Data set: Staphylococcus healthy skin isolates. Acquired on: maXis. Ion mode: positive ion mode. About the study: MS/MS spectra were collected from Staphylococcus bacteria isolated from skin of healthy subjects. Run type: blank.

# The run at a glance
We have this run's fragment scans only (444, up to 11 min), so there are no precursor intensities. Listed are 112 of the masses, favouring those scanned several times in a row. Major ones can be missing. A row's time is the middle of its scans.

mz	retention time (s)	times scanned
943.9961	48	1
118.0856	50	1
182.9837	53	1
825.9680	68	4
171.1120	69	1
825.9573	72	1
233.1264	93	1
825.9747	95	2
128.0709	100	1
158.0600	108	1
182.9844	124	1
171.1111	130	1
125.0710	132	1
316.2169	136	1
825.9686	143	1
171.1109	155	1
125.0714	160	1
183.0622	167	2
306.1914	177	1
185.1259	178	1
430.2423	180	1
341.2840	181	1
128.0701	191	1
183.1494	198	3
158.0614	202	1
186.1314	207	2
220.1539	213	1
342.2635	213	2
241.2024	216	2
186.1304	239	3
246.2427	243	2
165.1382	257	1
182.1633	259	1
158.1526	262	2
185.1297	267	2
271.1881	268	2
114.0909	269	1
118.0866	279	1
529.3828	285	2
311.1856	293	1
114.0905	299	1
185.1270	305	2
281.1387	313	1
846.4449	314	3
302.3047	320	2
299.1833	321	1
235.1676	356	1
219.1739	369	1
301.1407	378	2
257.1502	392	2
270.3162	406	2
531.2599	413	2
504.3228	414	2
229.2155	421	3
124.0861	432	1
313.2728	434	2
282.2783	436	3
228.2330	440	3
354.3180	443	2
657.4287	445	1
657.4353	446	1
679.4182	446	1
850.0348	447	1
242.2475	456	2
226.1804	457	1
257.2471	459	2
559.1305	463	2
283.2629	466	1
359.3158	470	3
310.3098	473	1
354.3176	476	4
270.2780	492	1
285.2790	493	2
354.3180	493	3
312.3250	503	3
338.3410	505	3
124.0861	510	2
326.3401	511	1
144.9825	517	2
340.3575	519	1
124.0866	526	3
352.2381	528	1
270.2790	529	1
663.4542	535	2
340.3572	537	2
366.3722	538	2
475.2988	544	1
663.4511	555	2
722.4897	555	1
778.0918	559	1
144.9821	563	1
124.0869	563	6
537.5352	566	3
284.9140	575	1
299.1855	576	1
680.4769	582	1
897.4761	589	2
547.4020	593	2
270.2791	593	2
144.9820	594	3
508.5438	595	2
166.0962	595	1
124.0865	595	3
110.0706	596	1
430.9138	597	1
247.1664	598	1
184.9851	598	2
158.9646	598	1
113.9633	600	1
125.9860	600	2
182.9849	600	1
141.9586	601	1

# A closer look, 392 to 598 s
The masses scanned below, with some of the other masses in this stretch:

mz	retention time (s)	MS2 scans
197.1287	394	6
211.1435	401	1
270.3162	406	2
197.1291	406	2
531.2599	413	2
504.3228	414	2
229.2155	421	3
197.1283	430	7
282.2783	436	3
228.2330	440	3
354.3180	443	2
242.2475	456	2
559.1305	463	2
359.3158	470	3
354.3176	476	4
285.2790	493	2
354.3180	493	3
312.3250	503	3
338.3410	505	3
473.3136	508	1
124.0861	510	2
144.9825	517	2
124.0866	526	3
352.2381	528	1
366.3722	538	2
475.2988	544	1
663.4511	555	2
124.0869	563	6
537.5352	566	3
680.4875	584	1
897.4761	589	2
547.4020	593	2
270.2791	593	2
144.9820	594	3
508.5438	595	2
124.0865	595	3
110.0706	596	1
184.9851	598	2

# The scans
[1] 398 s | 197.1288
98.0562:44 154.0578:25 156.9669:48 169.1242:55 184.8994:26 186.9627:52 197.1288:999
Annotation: Tentative composition C10H17N2O2+. This scan alone may not settle the call.

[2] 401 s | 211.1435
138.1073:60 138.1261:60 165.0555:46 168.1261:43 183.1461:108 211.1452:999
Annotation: Tentative composition C11H19N2O2+.

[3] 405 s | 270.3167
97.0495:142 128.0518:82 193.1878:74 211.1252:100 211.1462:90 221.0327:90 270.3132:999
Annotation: Tentative composition C18H40N+. This scan alone may not settle the call.

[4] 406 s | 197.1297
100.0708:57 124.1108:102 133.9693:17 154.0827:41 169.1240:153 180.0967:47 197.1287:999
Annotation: Composition C10H17N2O2+; not identified further. This scan alone may not settle the call.

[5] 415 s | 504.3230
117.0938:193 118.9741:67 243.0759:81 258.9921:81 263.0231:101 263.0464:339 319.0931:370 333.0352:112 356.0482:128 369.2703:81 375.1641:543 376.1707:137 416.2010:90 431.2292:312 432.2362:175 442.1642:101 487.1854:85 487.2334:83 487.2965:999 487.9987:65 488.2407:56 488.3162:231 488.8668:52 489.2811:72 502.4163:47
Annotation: Tentative composition C29H47NO4P+. This ion alone may not settle the call.

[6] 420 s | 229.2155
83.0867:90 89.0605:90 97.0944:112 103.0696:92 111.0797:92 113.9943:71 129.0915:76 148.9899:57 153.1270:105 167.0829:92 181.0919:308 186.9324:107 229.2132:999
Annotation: Tentative composition C14H29O2+. This scan alone may not settle the call.

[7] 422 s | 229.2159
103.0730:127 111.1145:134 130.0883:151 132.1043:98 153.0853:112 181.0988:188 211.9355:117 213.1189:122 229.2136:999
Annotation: Tentative composition C14H29O2+. This scan alone may not settle the call.

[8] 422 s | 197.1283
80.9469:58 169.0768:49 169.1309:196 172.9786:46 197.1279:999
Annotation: Tentative composition C10H17N2O2+. This scan alone may not settle the call.

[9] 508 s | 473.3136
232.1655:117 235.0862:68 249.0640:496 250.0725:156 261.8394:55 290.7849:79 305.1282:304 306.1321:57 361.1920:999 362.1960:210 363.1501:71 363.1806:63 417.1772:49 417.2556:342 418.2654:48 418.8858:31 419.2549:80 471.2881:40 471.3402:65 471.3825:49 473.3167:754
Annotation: C29H46O3P+; most likely C29H45O3P as [M+H]+. No structure assigned.
Structure candidates for C29H45O3P [M+H]+, most likely first: CC(C)(C)c1ccc(OP(C)(=O)Oc2ccc(C(C)(C)C)cc2C(C)(C)C)c(C(C)(C)C)c1 (0.25); bis(2,4-ditert-butylphenyl) methyl phosphite, COP(Oc1ccc(C(C)(C)C)cc1C(C)(C)C)Oc1ccc(C(C)(C)C)cc1C(C)(C)C (0.14); Cc1cc(C(C)(C)C)c(OP(O)Oc2ccc(C(C)(C)C)cc2C(C)(C)C)c(C(C)(C)C)c1 (0.11); not listed (0.50)
Peaks: 305.1282 C17H22O3P+; 361.1920 C21H30O3P+; 417.2556 C25H38O3P+; 473.3167 precursor

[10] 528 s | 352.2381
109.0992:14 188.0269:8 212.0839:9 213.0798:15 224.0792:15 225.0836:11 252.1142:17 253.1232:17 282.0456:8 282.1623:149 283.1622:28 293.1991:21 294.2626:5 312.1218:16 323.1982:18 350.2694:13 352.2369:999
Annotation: Tentatively CCC(C)(C)c1cc(-n2nc3ccccc3n2)c(O)c(C(C)(C)CC)c1 or a related isomer (C22H29N3O, [M+H]+). Class: Azoles.
Structure candidates for C22H29N3O [M+H]+, most likely first: CCC(C)(C)c1cc(-n2nc3ccccc3n2)c(O)c(C(C)(C)CC)c1 (0.31); not listed (0.69)
Peaks: 109.0992 C8H13+; 212.0839 C12H10N3O+; 224.0792 C13H10N3O+; 252.1142 C15H14N3O+; 282.1623 C17H20N3O+; 293.1991 C20H25N2+; 352.2369 precursor

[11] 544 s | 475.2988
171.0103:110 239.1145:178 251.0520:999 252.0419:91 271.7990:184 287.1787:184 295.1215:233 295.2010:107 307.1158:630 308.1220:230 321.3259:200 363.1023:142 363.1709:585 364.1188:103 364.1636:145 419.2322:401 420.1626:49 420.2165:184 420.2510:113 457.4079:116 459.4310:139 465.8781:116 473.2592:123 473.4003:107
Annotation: Tentative composition C28H44O4P+. This scan alone may not settle the call. Some main peaks are unassigned, so the spectrum may be mixed.

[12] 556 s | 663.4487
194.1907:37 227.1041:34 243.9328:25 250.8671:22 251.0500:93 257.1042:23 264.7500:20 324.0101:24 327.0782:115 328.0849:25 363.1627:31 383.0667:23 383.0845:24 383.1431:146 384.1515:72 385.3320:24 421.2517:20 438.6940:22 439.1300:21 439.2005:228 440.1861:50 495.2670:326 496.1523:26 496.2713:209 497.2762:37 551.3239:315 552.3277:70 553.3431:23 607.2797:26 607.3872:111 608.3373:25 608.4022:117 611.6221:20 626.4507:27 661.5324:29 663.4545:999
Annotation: Tentative: Tris(2,4-di-tert-butylphenyl)phosphate (C42H63O4P, [M+H]+), CC(C)(C)c1ccc(OP(=O)(Oc2ccc(C(C)(C)C)cc2C(C)(C)C)Oc2ccc(C(C)(C)C)cc2C(C)(C)C)c(C(C)(C)C)c1, or a close isomer.
Peaks: 383.1431 C22H24O4P+; 439.2005 C26H32O4P+; 495.2670 C30H40O4P+; 607.3872 C38H56O4P+; 663.4545 precursor

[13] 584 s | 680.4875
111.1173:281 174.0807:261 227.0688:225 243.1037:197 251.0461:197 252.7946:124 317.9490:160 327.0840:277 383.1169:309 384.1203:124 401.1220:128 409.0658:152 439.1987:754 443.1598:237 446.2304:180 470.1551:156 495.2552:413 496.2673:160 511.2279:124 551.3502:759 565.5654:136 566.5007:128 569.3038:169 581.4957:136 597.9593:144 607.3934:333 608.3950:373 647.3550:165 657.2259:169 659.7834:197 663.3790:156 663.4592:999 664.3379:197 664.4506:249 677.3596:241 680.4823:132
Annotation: Neutral losses: NH3 to 663.4592. Fragments with one fitting formula: 111.1173 C8H15+.

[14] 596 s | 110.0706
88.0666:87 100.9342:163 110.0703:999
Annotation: Composition C5H8N3+; not identified further. This scan alone may not settle the call.

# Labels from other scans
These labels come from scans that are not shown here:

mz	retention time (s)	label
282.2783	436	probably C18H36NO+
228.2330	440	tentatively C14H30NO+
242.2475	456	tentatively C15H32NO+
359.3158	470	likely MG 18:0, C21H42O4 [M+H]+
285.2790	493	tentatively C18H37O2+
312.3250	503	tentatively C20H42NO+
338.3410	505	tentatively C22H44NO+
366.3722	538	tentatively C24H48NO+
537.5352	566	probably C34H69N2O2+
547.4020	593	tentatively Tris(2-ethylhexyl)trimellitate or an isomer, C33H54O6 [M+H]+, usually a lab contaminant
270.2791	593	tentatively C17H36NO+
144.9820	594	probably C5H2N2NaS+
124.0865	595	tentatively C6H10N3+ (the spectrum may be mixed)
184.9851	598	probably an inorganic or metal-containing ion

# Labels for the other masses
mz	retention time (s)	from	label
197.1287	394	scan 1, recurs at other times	tentatively C10H17N2O2+ (perhaps background, or a peak's tail)
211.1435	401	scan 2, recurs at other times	tentatively C11H19N2O2+ (perhaps background, or a peak's tail)
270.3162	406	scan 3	tentatively C18H40N+
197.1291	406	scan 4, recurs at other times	probably C10H17N2O2+ (perhaps background, or a peak's tail)
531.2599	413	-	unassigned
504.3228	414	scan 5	tentatively C29H47NO4P+
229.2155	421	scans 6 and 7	tentatively C14H29O2+
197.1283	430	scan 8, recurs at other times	tentatively C10H17N2O2+ (perhaps background, or a peak's tail)
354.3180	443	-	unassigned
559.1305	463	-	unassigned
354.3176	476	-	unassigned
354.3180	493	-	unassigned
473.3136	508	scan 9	probably C29H45O3P [M+H]+
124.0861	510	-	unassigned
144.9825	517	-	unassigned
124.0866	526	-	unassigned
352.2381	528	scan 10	tentatively CCC(C)(C)c1cc(-n2nc3ccccc3n2)c(O)c(C(C)(C)CC)c1 or an isomer, C22H29N3O [M+H]+, usually a lab contaminant
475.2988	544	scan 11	tentatively C28H44O4P+ (the spectrum may be mixed)
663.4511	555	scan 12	tentatively Tris(2,4-di-tert-butylphenyl)phosphate or an isomer, C42H63O4P [M+H]+, usually a lab contaminant
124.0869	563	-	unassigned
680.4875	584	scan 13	unassigned
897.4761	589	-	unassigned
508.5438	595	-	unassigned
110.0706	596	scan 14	probably C5H8N3+